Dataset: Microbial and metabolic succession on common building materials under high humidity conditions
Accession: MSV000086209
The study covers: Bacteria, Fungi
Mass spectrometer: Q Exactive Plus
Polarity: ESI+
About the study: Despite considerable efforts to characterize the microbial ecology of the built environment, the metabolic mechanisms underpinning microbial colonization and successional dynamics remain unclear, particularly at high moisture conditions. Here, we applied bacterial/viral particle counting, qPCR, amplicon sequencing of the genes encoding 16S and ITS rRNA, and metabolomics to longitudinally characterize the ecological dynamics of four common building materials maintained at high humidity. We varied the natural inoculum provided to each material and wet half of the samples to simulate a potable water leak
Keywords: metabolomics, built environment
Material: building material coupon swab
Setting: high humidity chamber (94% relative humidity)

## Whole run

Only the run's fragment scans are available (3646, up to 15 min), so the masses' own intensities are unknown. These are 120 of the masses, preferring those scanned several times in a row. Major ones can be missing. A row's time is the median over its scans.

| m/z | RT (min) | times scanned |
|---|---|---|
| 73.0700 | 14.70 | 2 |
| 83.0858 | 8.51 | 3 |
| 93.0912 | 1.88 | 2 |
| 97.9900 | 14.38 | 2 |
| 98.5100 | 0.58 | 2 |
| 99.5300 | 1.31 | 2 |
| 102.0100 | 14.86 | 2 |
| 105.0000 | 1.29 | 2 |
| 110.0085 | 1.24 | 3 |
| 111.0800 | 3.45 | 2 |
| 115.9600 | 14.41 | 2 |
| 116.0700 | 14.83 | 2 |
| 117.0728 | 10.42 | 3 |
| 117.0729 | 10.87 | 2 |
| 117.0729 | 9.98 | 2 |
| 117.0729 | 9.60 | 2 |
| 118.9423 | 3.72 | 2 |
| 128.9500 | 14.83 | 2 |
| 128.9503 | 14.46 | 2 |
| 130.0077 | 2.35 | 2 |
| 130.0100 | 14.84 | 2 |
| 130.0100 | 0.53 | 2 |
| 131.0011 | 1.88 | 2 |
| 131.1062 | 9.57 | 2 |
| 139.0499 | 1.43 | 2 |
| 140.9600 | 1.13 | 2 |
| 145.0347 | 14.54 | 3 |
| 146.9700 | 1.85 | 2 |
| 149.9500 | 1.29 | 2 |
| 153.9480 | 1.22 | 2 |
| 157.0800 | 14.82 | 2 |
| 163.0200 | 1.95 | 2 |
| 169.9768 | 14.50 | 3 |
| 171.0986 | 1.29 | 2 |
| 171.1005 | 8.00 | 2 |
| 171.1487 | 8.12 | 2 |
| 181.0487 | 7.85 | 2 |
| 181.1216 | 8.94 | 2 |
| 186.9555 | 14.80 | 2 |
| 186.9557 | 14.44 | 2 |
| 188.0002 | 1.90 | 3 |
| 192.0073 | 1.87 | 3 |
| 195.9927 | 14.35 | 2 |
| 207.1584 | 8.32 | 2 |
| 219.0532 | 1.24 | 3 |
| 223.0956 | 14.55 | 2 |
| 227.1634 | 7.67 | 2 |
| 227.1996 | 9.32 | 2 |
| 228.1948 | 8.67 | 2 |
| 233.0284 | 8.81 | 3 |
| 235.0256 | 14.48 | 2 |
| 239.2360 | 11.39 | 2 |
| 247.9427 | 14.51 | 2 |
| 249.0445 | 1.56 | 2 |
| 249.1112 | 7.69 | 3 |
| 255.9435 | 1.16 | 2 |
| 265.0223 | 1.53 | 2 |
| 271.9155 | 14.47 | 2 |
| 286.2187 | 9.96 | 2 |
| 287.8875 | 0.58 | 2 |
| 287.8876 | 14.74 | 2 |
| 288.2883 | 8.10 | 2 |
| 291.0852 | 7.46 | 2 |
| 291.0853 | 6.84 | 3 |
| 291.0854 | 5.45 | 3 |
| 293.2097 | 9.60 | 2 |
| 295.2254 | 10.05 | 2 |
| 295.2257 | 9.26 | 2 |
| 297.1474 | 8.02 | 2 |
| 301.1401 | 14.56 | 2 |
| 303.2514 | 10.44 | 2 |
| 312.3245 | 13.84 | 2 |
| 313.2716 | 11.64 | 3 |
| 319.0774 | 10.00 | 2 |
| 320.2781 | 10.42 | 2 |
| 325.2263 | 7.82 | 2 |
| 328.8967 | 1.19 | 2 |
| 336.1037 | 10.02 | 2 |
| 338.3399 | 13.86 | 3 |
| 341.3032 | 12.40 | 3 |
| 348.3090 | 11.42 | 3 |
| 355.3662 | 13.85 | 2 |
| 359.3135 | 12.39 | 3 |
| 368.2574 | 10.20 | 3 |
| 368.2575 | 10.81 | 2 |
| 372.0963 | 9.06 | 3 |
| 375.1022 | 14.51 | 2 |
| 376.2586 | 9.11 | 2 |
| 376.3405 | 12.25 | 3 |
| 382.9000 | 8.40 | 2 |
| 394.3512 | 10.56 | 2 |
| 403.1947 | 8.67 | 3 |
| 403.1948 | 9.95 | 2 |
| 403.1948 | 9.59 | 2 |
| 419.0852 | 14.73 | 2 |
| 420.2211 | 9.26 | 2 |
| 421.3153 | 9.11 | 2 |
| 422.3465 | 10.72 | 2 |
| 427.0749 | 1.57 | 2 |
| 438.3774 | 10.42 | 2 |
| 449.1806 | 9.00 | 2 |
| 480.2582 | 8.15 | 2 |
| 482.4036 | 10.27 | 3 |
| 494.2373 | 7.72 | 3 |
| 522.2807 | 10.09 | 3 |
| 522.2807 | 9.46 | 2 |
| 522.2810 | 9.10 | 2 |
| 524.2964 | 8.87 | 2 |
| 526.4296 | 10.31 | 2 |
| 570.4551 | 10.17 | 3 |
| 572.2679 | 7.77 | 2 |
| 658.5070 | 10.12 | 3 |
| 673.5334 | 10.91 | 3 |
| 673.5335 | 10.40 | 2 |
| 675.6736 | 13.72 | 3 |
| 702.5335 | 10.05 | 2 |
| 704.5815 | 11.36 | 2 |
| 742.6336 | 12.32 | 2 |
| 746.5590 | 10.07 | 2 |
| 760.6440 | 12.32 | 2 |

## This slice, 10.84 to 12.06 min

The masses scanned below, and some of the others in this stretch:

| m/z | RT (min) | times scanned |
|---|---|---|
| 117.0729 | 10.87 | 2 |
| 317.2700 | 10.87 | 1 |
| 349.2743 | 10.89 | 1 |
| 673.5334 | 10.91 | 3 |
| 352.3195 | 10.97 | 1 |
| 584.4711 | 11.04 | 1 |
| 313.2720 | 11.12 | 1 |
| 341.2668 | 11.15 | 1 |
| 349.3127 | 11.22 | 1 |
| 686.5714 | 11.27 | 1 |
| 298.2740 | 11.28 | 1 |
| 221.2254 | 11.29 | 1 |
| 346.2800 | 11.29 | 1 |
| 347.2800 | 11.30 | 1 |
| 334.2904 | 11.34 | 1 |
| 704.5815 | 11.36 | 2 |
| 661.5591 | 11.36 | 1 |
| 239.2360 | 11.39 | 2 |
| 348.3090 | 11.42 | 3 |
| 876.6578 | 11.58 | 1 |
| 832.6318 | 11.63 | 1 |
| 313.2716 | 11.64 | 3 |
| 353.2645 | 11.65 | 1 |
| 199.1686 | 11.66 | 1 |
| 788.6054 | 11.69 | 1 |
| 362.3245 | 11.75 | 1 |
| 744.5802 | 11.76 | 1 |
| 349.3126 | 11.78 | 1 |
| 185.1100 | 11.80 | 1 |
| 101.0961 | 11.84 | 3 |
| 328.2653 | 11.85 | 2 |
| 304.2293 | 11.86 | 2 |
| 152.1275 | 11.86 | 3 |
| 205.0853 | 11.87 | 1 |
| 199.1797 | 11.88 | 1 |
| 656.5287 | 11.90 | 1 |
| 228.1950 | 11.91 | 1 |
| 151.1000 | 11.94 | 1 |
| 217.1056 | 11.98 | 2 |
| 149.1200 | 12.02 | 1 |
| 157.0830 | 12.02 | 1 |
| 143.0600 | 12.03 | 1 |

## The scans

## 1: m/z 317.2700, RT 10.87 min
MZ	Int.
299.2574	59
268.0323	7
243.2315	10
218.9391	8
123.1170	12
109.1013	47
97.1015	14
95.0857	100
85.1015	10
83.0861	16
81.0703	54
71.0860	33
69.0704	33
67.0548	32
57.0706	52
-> Ion formula probably C18H37O4+. Another ion of the same compound would help confirm this.
Peak formulas, by exact mass:
m/z 299.2574 C18H35O3+ loss of H2O
m/z 243.2315 C15H31O2+ loss of C3H6O2
m/z 123.1170 C9H15+
m/z 109.1013 C8H13+
m/z 97.1015 C7H13+
m/z 95.0857 C7H11+
m/z 85.1015 C6H13+
m/z 83.0861 C6H11+
m/z 81.0703 C6H9+
m/z 71.0860 C5H11+
m/z 69.0704 C5H9+
m/z 67.0548 C5H7+
m/z 57.0706 C4H9+

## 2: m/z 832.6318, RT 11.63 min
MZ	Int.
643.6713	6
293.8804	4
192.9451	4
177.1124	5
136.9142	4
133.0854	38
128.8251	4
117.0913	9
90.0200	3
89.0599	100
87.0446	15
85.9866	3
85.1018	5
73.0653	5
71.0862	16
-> Tentatively CCCCCCCCCCCCCCCCOCCOCCOCCOCCOCCOCCOCCOCCOCCOCCOCCOCCOCCO or a related isomer (C42H86O14, [M+NH4]+). Class: Organooxygen compounds.
Peak formulas, by exact mass:
m/z 177.1124 C8H17O4+
m/z 133.0854 C6H13O3+
m/z 117.0913 C6H13O2+
m/z 89.0599 C4H9O2+
m/z 87.0446 C4H7O2+
m/z 85.1018 C6H13+
m/z 73.0653 C4H9O+
m/z 71.0862 C5H11+

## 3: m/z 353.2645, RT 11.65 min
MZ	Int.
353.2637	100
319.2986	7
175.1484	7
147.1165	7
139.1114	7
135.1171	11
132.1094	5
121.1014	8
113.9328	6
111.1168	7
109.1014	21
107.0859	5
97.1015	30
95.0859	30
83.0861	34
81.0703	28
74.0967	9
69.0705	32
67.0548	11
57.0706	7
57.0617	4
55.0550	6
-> Ion formula probably C19H38NaO4+.
Peak formulas, by exact mass:
m/z 353.2637 precursor
m/z 175.1484 C13H19+
m/z 147.1165 C11H15+
m/z 139.1114 C9H15O+
m/z 135.1171 C10H15+
m/z 121.1014 C9H13+
m/z 111.1168 C8H15+
m/z 109.1014 C8H13+
m/z 107.0859 C8H11+
m/z 97.1015 C7H13+
m/z 95.0859 C7H11+
m/z 83.0861 C6H11+
m/z 81.0703 C6H9+
m/z 69.0705 C5H9+
m/z 67.0548 C5H7+
m/z 57.0706 C4H9+
m/z 55.0550 C4H7+

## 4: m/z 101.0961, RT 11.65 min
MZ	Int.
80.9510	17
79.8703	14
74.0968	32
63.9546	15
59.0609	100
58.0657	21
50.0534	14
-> By mass alone: 59.0609 C2H7N2+, 58.0657 C3H8N+. Formula: undetermined. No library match.

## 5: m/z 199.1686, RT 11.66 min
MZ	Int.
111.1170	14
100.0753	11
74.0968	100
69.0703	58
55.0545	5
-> Composition C12H23O2+; not identified further. This scan alone may not settle the call. Some main peaks are unassigned, so the spectrum may be mixed.

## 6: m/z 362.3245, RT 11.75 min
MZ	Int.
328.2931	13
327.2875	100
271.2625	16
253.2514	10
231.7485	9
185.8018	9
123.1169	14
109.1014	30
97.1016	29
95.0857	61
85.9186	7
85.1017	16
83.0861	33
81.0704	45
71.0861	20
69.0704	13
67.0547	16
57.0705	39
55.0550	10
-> Ion C20H44NO4+, likely [M+NH4]+ of C20H40O4; structure open. Class: Glycerolipids.
Peak formulas, by exact mass:
m/z 327.2875 C20H39O3+ loss of H2O + NH3
m/z 271.2625 C17H35O2+ loss of C3H9NO2
m/z 253.2514 C17H33O+
m/z 123.1169 C9H15+
m/z 109.1014 C8H13+
m/z 97.1016 C7H13+
m/z 95.0857 C7H11+
m/z 85.1017 C6H13+
m/z 83.0861 C6H11+
m/z 81.0704 C6H9+
m/z 71.0861 C5H11+
m/z 69.0704 C5H9+
m/z 67.0547 C5H7+
m/z 57.0705 C4H9+
m/z 55.0550 C4H7+

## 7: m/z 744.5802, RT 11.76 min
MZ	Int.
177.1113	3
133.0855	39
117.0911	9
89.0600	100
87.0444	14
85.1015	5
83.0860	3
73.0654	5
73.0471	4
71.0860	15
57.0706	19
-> Tentatively CCCCCCCCCCCCCCCCOCCOCCOCCOCCOCCOCCOCCOCCOCCOCCOCCO or a related isomer (C38H78O12, [M+NH4]+).
Peak formulas, by exact mass:
m/z 133.0855 C6H13O3+
m/z 117.0911 C6H13O2+
m/z 89.0600 C4H9O2+
m/z 87.0444 C4H7O2+
m/z 85.1015 C6H13+
m/z 73.0654 C4H9O+
m/z 71.0860 C5H11+
m/z 57.0706 C4H9+

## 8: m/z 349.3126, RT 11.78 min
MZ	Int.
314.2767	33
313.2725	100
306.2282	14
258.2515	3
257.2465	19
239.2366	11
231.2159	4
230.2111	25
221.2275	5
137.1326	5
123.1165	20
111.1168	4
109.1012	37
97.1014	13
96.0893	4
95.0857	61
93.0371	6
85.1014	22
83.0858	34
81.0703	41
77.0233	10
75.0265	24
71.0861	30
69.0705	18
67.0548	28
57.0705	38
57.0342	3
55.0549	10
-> By mass alone: 137.1326 C10H17+, 123.1165 C9H15+, 109.1012 C8H13+, 97.1014 C7H13+, 95.0857 C7H11+, 85.1014 C6H13+, 83.0858 C6H11+, 81.0703 C6H9+, 77.0233 C2H5O3+, 71.0861 C5H11+, 69.0705 C5H9+, 67.0548 C5H7+, 57.0705 C4H9+, 55.0549 C4H7+. Formula: undetermined. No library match.

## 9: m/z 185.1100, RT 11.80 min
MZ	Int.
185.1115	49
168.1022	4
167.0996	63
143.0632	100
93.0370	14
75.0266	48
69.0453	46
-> Losses from the precursor: H2O to 167.0996, C3H6 to 143.0632. By mass alone: 69.0453 C3H5N2+. Formula: undetermined. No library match.

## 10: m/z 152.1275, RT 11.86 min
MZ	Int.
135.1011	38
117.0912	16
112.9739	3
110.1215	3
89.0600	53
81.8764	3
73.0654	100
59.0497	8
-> [M+NH4]+ of C6H14O3, probably 2-(2-Ethoxyethoxy)ethanol, CCOCCOCCO. Class: Organooxygen compounds.
Peak formulas, by exact mass:
m/z 135.1011 C6H15O3+ loss of NH3
m/z 117.0912 C6H13O2+ loss of H2O + NH3
m/z 89.0600 C4H9O2+
m/z 73.0654 C4H9O+ from *CCOCC
m/z 59.0497 C3H7O+
Candidates for C6H14O3 [M+NH4]+, with the chance of each:
2-(2-Ethoxyethoxy)ethanol, CCOCCOCCO 81%
other 19%

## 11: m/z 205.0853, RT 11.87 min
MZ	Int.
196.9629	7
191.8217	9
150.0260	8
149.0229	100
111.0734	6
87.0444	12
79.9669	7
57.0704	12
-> Tentatively Monobutyl phthalate, CCCCOC(=O)c1ccccc1C(=O)O (C12H14O4, [M+H-H2O]+).
Peak formulas, by exact mass:
m/z 149.0229 C8H5O3+ loss of C4H8
m/z 87.0444 C4H7O2+
m/z 57.0704 C4H9+
Candidates for C12H14O4 [M+H-H2O]+, with the chance of each:
Monobutyl phthalate, CCCCOC(=O)c1ccccc1C(=O)O 65%
other 35%

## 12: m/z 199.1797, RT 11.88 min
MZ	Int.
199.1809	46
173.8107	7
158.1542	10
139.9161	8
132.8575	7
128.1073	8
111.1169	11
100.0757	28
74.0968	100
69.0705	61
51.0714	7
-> Ion C11H23N2O+, likely [M+H]+ of C11H22N2O; structure open. Class: Organic carbonic acids and derivatives.
Peak formulas, by exact mass:
m/z 199.1809 precursor
m/z 158.1542 C9H20NO+ loss of C2H3N
m/z 128.1073 C7H14NO+ loss of C4H9N
m/z 111.1169 C8H15+ loss of C3H8N2O
m/z 100.0757 C5H10NO+ loss of C6H13N
m/z 74.0968 C4H12N+
m/z 69.0705 C5H9+
Candidates for C11H22N2O [M+H]+, with the chance of each:
3-cyclohexyl-1,1-diethylurea, CCN(CC)C(=O)NC1CCCCC1 21%
other 79%

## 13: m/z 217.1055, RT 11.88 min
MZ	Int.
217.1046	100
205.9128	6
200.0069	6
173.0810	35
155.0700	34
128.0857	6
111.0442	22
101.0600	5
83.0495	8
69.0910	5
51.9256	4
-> Tentative formulas, best first: C10H17O5+ 0.59. The first would be C10H16O5 as [M+H]+. Under C10H17O5+: fragment formulas: 173.0810 C8H13O4+, 155.0700 C8H11O3+, 111.0442 C6H7O2+, 101.0600 C5H9O2+, 83.0495 C5H7O+. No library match.

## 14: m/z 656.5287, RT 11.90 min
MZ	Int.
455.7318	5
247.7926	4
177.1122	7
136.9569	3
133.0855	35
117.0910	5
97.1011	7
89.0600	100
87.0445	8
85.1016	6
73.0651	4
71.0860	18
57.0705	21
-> Likely CCCCCCCCCCCCCCCCOCCOCCOCCOCCOCCOCCOCCOCCOCCO or a close isomer (C34H70O10, [M+NH4]+). Class: Organooxygen compounds.
Peak formulas, by exact mass:
m/z 117.0910 C6H13O2+
m/z 97.1011 C7H13+
m/z 87.0445 C4H7O2+
m/z 85.1016 C6H13+
m/z 71.0860 C5H11+
m/z 57.0705 C4H9+

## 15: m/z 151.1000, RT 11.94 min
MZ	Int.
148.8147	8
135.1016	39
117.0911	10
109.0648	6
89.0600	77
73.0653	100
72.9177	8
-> Formula: undetermined. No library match.

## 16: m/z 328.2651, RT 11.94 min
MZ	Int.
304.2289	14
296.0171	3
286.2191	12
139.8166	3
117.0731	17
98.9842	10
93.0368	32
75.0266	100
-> Losses from the precursor: C3H6 to 286.2191. Tentative formulas, best first: C19H38NOS+ 0.18. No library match.

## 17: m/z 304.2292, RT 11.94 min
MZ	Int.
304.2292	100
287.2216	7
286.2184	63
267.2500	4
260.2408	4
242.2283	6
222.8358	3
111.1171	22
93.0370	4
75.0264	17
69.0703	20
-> Losses from the precursor: H2O to 286.2184. Tentative formulas, best first: C16H34NO2S+ 0.54. The first would be C16H33NO2S as [M+H]+. Under C16H34NO2S+: fragments: 286.2184 C16H32NOS+, 260.2408 C15H34NS+, 111.1171 C8H15+, 93.0370 C3H9OS+, 75.0264 C3H7S+, 69.0703 C5H9+. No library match.

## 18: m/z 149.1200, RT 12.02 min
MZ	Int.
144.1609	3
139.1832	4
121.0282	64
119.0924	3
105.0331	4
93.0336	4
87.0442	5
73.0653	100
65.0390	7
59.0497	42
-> Formula: undetermined. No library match.

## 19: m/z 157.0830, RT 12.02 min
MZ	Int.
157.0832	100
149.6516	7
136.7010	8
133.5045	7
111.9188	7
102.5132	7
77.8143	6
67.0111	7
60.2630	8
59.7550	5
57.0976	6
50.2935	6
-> Composition C6H14NaO3+; not identified further. Another ion of the same compound would help confirm this.

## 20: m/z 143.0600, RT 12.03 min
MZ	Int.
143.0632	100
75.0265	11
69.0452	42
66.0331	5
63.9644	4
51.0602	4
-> By mass alone: 69.0452 C3H5N2+. Tentative formulas, best first: C9H7N2+ 0.58. The first would be C9H6N2 as [M+H]+. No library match.

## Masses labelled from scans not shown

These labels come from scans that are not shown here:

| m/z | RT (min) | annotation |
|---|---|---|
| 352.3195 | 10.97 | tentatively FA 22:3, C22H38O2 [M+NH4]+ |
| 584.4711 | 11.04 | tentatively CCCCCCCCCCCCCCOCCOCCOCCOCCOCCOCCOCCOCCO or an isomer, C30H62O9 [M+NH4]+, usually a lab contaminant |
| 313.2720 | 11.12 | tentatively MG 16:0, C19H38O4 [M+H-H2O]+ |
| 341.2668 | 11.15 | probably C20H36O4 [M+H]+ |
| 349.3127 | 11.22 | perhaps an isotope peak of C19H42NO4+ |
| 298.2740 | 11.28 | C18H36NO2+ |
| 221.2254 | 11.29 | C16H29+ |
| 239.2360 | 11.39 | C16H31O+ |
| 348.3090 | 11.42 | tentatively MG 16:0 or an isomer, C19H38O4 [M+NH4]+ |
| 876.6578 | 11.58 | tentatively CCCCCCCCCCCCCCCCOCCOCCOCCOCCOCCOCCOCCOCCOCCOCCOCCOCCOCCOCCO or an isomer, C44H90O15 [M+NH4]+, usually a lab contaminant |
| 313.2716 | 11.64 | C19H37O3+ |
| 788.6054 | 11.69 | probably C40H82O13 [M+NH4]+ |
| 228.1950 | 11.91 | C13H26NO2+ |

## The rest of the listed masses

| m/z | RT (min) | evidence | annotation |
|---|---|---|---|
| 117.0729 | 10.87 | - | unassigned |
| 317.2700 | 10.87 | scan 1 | tentatively C18H37O4+ |
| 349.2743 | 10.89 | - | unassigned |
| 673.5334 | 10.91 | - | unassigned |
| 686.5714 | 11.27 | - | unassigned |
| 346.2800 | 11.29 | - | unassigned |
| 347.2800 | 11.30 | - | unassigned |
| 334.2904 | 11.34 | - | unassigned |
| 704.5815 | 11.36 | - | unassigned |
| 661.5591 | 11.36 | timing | probably [2M+H]+ of the molecule that gives 348.3090 (tentatively MG 16:0 or an isomer) |
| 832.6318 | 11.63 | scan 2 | tentatively CCCCCCCCCCCCCCCCOCCOCCOCCOCCOCCOCCOCCOCCOCCOCCOCCOCCOCCO or an isomer, C42H86O14 [M+NH4]+, usually a lab contaminant |
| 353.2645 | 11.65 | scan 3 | tentatively C19H38NaO4+ |
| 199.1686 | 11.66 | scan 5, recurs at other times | probably C12H23O2+ (the spectrum may be mixed) (perhaps background, or a peak's tail) |
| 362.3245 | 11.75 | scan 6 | probably C20H40O4 [M+NH4]+ |
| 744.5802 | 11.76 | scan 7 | tentatively CCCCCCCCCCCCCCCCOCCOCCOCCOCCOCCOCCOCCOCCOCCOCCOCCO or an isomer, C38H78O12 [M+NH4]+, usually a lab contaminant |
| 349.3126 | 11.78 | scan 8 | unassigned |
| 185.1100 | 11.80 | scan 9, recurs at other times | unassigned (perhaps background, or a peak's tail) |
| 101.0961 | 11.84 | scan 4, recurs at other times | unassigned (perhaps background, or a peak's tail) |
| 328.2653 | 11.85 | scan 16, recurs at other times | unassigned (perhaps background, or a peak's tail) |
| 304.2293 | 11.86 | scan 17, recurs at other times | unassigned (perhaps background, or a peak's tail) |
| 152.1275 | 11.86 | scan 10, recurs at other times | likely 2-(2-Ethoxyethoxy)ethanol, C6H14O3 [M+NH4]+, usually a lab contaminant (perhaps background, or a peak's tail) |
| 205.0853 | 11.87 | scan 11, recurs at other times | tentatively Monobutyl phthalate, C12H14O4 [M+H-H2O]+, usually a lab contaminant (perhaps background, or a peak's tail) |
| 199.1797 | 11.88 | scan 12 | probably C11H22N2O [M+H]+ |
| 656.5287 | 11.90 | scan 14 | likely CCCCCCCCCCCCCCCCOCCOCCOCCOCCOCCOCCOCCOCCOCCO or an isomer, C34H70O10 [M+NH4]+, usually a lab contaminant |
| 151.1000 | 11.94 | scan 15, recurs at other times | unassigned (perhaps background, or a peak's tail) |
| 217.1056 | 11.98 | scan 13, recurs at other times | unassigned (perhaps background, or a peak's tail) |
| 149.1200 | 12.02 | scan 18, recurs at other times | unassigned (perhaps background, or a peak's tail) |
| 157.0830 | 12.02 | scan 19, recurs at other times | probably C6H14NaO3+ (perhaps background, or a peak's tail) |
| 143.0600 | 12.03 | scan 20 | unassigned |

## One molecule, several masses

- At 11.42 min, 2 masses probably come from one molecule, tentatively MG 16:0 or an isomer (C19H38O4): 348.3090 [M+NH4]+ and 661.5591 [2M+H]+.